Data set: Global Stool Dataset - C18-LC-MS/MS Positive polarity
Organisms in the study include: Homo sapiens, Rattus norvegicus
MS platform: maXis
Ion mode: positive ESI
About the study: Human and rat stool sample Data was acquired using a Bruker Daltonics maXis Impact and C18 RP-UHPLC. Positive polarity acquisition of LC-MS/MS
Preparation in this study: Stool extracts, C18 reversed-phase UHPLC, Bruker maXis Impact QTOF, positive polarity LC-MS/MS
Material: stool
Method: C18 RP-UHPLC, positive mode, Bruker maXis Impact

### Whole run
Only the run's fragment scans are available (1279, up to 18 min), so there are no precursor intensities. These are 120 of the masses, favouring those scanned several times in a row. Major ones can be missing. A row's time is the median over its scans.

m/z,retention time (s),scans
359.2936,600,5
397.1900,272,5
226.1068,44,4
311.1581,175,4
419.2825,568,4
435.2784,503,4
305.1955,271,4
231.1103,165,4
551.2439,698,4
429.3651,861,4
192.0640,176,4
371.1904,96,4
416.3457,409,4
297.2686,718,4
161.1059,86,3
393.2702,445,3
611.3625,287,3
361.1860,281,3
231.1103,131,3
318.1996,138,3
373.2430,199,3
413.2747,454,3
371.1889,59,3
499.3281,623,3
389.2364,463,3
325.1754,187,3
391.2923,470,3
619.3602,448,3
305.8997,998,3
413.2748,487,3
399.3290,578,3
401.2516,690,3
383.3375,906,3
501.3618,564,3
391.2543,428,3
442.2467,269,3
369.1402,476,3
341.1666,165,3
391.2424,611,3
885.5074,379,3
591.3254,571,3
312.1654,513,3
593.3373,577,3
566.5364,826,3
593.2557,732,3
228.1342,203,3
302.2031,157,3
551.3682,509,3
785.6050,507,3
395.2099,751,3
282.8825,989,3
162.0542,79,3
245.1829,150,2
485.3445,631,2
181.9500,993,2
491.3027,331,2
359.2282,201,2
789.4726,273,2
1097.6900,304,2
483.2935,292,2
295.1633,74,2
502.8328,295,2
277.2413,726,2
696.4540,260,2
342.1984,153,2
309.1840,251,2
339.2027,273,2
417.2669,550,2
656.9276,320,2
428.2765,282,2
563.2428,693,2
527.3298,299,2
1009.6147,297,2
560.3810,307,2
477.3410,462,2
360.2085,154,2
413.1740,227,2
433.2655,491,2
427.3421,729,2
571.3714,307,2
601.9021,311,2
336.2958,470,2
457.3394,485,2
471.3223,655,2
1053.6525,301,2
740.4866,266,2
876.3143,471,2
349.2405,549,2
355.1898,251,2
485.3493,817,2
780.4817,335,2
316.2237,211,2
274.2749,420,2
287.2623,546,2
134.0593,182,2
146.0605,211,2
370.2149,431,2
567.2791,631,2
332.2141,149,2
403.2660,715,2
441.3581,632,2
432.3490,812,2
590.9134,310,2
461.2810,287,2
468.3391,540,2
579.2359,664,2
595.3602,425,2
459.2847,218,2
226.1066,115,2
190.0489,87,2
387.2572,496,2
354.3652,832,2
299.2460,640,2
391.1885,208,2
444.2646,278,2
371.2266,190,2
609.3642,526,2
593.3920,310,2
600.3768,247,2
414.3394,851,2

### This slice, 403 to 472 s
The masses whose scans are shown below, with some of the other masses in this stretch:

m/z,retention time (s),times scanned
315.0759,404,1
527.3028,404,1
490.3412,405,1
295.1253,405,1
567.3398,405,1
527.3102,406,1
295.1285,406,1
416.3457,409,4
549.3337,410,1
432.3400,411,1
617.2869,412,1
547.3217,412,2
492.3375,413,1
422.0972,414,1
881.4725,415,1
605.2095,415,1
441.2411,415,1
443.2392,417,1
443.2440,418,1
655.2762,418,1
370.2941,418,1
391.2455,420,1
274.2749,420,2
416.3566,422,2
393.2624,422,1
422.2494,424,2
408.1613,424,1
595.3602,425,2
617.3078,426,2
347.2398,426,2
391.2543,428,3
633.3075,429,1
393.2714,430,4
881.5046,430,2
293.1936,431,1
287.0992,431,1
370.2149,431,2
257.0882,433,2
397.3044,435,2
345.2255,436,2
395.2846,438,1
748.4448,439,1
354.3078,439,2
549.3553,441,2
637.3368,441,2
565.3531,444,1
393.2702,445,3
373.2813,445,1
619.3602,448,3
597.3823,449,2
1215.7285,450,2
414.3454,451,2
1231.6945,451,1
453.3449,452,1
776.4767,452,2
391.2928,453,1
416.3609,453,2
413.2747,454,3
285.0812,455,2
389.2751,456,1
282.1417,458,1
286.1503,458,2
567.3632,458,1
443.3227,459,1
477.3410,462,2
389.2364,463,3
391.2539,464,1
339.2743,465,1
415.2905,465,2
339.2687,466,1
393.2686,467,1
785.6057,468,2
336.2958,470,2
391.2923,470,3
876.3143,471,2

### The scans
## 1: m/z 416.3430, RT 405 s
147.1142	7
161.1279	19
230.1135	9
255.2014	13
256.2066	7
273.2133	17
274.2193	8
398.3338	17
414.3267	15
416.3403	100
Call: Precursor loses H2O to 398.3338.

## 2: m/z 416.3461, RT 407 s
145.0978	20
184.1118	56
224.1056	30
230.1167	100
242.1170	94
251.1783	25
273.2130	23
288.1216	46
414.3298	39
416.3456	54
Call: No confident match or formula.

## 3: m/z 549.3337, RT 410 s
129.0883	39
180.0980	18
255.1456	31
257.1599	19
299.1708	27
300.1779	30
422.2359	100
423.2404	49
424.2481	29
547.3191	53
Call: Tentative composition C32H43N4O4+. The selected precursor is its M+2 isotope peak. Confidence 0.56.

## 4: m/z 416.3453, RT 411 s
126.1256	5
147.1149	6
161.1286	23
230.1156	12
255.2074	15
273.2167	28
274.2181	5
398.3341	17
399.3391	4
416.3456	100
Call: Precursor loses H2O to 398.3341. Candidate ion formulas, none certain: C22H46N3O4+ 0.75. Top candidate: [M+H]+ of C22H45N3O4. Assuming C22H46N3O4+: peaks explained: 398.3341 C22H44N3O3+, 273.2167 C14H29N2O3+, 255.2074 C14H27N2O2+, 161.1286 C7H17N2O2+.

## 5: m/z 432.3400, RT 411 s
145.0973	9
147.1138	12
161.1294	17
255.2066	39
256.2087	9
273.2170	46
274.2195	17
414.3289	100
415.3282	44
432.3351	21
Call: Precursor loses H2O to 414.3289.

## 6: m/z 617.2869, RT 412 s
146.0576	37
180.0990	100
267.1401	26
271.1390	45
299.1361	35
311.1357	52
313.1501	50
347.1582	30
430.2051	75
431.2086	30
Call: Candidate ion formulas, none certain: C23H45N4O15+ 0.20.

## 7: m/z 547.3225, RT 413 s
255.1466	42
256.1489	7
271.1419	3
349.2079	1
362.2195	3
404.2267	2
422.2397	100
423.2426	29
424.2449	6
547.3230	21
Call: Likely formula C32H42N4O4 ([M+H]+, ion C32H43N4O4+). Confidence 0.80. Class: Tetrapyrroles and derivatives.
Annotated peaks:
  422.2397 C25H32N3O3+ loss of C7H11NO
  547.3230 precursor

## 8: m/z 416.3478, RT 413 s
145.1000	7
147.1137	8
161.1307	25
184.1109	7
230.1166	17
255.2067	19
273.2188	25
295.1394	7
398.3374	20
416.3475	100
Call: [M+H]+ of C27H45NO2; best candidate, uncertain: Tomatidine, CC1CCC2(NC1)OC1CC3C4CCC5CC(O)CCC5(C)C4CCC3(C)C1C2C. Confidence 0.65. Class: Steroids and steroid derivatives.
Annotated peaks:
  145.1000 C11H13+
  161.1307 C12H17+
  184.1109 C13H14N+
  273.2188 C19H29O+ loss of C8H17NO
  398.3374 C27H44NO+ loss of H2O
  416.3475 precursor
Ranked candidates for C27H45NO2 [M+H]+:
  Tomatidine, CC1CCC2(NC1)OC1CC3C4CCC5CC(O)CCC5(C)C4CCC3(C)C1C2C (65%)
  CC1=C(CCC(C)CN)OC2CC3C4CCC5CC(O)CCC5(C)C4CCC3(C)C12 (4%)
  COC1CCC2C(CCC3C2CCC2(C)C3CC3OC4(CCC(C)CN4)C(C)C32)C1 (3%)
  other (28%)

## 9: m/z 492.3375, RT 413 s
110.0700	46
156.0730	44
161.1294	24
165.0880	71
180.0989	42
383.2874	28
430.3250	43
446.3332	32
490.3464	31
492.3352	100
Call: Precursor loses CH2O2 to 446.3332.

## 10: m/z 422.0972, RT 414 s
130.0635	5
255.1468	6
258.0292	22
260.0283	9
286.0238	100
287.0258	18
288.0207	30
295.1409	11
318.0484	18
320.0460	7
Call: [M+H]+ of C20H20ClNO7; best candidate, uncertain: O-Des[2-aminoethyl]-O-carboxymethyl dehydroamlodipine, CCOC(=O)c1c(COCC(=O)O)nc(C)c(C(=O)OC)c1-c1ccccc1Cl. This scan alone may not settle the call. Confidence 0.57.
Annotated peaks:
  130.0635 C9H8N+
  258.0292 C14H9ClNO2+ loss of C6H12O5
  320.0460 C19H11ClNO2+
Ranked candidates for C20H20ClNO7 [M+H]+:
  O-Des[2-aminoethyl]-O-carboxymethyl dehydroamlodipine, CCOC(=O)c1c(COCC(=O)O)nc(C)c(C(=O)OC)c1-c1ccccc1Cl (57%)
  other (43%)

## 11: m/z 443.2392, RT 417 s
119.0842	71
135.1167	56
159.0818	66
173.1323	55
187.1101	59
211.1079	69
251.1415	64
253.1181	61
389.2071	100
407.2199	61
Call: Ion formula C26H35O6+; adduct and structure open. This scan alone may not settle the call. Confidence 0.98.
Annotated peaks:
  119.0842 C9H11+
  135.1167 C10H15+
  173.1323 C13H17+
  187.1101 C13H15O+
  251.1415 C18H19O+ loss of C8H16O5
  389.2071 C26H29O3+ loss of 3 H2O
  407.2199 C26H31O4+ loss of 2 H2O
Ranked candidates for C26H34O6 [M+H]+:
  CC12C(=O)CC3C(C)(C1=CCC2c1ccoc1)C(O)C1OCC2(C)C(O)CC(O)C3(C)C12 (16%)
  CC12CCC3C(C)(C(=O)CC4C(C)(C)C(O)CC(O)C34C)C1=CC(=O)OC2c1ccoc1 (in silico) (3%)
  other (81%)

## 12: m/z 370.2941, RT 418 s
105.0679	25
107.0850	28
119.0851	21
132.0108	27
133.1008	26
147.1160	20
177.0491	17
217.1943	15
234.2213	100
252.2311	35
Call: Tentative composition C21H40NO4+. Confidence 0.88.
Annotated peaks:
  107.0850 C8H11+
  119.0851 C9H11+
  133.1008 C10H13+
  147.1160 C11H15+
  234.2213 C16H28N+ loss of C5H12O4
  252.2311 C16H30NO+ loss of C5H10O3

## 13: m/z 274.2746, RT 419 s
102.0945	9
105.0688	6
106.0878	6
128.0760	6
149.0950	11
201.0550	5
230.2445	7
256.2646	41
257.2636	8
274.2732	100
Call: Tentative composition C16H36NO2+.

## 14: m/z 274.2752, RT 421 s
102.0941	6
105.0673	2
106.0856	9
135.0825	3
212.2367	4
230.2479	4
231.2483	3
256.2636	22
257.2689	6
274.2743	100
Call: Tentative composition C16H36NO2+. Confidence 0.84.
Annotated peaks:
  106.0856 C4H12NO2+ loss of C12H24
  212.2367 C14H30N+ loss of C2H6O2
  230.2479 C14H32NO+ loss of C2H4O
  256.2636 C16H34NO+ loss of H2O
  274.2743 precursor
Ranked candidates:
  Palmitic acid, CCCCCCCCCCCCCCCC(=O)O as [M+NH4]+ (10%)
  Lauryldiethanolamine, CCCCCCCCCCCCN(CCO)CCO as [M+H]+ (8%)
  other (82%)

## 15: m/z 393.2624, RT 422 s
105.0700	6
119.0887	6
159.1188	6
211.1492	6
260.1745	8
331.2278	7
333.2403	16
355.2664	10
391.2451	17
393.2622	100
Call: Ion formula C23H37O5+; adduct and structure open.

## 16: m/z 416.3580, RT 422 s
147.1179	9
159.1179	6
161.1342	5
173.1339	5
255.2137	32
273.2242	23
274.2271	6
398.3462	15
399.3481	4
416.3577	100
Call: Precursor loses H2O to 398.3462.

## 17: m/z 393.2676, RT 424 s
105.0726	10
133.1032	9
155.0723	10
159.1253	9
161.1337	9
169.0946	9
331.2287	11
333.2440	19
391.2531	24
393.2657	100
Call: Precursor loses C2H4O2 to 333.2440.

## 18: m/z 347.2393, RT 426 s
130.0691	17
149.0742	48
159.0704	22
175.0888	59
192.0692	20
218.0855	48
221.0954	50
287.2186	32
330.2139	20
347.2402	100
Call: Precursor loses NH3 to 330.2139, C2H4O2 to 287.2186.

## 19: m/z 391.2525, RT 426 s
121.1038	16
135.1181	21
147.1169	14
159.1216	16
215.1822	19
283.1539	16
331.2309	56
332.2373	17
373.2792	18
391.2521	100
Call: Precursor loses C2H4O2 to 331.2309. By mass alone: 147.1169 C11H15+.

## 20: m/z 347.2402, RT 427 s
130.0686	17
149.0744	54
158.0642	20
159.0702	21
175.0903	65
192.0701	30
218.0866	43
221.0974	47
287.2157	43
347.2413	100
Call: Unassigned.

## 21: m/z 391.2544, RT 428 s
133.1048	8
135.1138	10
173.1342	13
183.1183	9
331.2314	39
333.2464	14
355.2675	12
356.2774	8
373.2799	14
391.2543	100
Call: Precursor loses C2H4O2 to 331.2314.

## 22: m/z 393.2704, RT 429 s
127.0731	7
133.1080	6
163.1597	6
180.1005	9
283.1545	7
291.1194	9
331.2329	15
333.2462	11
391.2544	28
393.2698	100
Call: Not annotated.

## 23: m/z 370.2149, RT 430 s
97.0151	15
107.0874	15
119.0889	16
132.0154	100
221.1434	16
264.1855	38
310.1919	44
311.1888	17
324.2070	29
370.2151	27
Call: Precursor loses CH2O2 to 324.2070, C2H4O2 to 310.1919.

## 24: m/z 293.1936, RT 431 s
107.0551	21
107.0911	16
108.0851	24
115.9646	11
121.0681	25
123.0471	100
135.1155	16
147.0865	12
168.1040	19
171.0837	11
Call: No confident match or formula.

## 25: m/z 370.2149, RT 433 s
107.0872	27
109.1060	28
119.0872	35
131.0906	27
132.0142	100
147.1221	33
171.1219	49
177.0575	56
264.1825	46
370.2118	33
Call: No confident match or formula.

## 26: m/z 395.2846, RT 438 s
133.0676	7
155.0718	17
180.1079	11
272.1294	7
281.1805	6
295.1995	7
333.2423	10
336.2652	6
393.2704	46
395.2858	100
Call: No annotation.

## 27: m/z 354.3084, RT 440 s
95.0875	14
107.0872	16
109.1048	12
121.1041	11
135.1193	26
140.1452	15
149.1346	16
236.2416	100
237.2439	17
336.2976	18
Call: Precursor loses H2O to 336.2976.

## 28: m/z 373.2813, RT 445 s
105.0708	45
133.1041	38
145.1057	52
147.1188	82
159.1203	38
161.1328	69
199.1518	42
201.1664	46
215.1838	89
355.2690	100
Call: Tentative composition C23H37N2O2+. This scan alone may not settle the call. Some main peaks are unassigned, so the spectrum may be mixed.

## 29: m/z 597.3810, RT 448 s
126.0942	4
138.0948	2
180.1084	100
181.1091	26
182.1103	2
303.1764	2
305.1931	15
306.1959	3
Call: Tentative composition C33H55O9+. The selected precursor is its M+2 isotope peak.

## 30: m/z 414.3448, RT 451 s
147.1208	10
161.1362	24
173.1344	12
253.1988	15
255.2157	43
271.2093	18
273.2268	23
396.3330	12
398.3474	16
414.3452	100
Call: Precursor loses H2O to 396.3330.

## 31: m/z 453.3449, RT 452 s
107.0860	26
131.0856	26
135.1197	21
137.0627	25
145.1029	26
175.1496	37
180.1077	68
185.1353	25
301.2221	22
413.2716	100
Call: By mass alone: 131.0856 C10H11+, 107.0860 C8H11+.

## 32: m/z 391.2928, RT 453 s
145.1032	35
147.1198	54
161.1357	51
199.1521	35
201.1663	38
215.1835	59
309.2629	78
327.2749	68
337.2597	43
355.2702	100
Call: Precursor loses 2 H2O to 355.2702, 3 H2O to 337.2597, CH2O2 + H2O to 327.2749.

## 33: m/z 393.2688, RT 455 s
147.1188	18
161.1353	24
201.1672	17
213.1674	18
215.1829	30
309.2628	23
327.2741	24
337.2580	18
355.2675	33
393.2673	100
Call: No confident match or formula.

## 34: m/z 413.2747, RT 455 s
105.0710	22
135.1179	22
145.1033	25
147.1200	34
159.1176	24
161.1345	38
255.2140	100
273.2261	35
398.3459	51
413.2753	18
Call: By mass alone: 159.1176 C12H15+.

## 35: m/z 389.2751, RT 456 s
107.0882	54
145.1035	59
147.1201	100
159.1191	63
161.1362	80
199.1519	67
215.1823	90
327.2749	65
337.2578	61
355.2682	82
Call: Unknown.

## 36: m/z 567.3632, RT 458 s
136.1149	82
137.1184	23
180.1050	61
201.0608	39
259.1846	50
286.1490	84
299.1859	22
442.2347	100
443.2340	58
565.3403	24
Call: Unassigned.

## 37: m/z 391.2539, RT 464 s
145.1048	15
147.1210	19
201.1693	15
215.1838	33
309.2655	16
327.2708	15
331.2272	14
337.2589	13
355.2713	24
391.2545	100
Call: Unassigned.

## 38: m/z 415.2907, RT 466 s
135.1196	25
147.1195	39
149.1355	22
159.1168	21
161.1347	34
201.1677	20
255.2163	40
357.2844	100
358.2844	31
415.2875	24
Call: By mass alone: 159.1168 C12H15+.

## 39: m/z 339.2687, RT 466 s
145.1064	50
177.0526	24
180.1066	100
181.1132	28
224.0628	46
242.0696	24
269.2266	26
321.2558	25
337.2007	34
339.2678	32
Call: Tentative composition C24H35O+. This scan alone may not settle the call. Some main peaks are unassigned, so the spectrum may be mixed.

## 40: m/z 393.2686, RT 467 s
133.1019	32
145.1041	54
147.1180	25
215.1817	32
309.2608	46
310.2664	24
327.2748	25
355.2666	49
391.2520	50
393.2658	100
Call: By mass alone: 133.1019 C10H13+.

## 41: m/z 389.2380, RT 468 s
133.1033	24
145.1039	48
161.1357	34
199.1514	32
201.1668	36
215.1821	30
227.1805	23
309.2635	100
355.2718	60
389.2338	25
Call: Unknown.

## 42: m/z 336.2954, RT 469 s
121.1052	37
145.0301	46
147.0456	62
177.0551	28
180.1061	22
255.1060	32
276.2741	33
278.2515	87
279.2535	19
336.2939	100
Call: Precursor loses C2H4O2 to 276.2741.

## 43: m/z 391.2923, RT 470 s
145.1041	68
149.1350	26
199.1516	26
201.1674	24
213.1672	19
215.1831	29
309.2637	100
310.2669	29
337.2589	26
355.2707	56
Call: Precursor loses 2 H2O to 355.2707, 3 H2O to 337.2589.

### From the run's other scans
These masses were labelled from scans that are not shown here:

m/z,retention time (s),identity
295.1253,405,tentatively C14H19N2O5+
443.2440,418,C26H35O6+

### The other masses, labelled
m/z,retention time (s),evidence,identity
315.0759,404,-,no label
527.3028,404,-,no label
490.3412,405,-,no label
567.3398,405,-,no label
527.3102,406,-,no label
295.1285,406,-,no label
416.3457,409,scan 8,"tentatively Tomatidine, C27H45NO2 [M+H]+"
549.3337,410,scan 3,perhaps an isotope peak of C32H43N4O4+
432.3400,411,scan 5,no label
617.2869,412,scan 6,no label
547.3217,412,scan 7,probably C32H42N4O4 [M+H]+
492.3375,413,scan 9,no label
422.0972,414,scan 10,"tentatively O-Des[2-aminoethyl]-O-carboxymethyl dehydroamlodipine, C20H20ClNO7 [M+H]+"
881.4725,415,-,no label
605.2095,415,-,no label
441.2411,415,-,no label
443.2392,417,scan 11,probably C26H35O6+
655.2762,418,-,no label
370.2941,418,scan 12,tentatively C21H40NO4+
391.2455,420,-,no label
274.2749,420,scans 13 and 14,tentatively C16H36NO2+
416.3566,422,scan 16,no label
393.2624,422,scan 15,probably C23H37O5+
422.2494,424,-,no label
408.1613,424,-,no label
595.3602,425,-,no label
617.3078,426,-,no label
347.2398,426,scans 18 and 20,no label
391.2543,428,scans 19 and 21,no label
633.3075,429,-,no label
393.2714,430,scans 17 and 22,no label
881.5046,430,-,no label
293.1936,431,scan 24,no label
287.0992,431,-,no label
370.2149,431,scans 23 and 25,no label
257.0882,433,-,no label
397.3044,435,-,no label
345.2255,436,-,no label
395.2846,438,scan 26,no label
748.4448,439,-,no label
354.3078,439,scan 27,no label
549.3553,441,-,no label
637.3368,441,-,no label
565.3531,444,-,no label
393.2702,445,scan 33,no label
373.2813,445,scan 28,tentatively C23H37N2O2+ (the spectrum may be mixed)
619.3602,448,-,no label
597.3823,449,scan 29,perhaps an isotope peak of C33H55O9+
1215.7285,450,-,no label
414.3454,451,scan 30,no label
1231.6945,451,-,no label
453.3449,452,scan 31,no label
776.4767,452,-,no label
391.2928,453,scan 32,no label
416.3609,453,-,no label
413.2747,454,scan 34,no label
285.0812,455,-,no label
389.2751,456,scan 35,no label
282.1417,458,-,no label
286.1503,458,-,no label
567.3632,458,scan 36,no label
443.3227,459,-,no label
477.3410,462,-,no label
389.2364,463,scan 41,no label
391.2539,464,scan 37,no label
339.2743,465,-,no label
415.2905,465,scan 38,no label
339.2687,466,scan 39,tentatively C24H35O+ (the spectrum may be mixed)
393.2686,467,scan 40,no label
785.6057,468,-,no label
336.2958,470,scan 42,no label
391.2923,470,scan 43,no label
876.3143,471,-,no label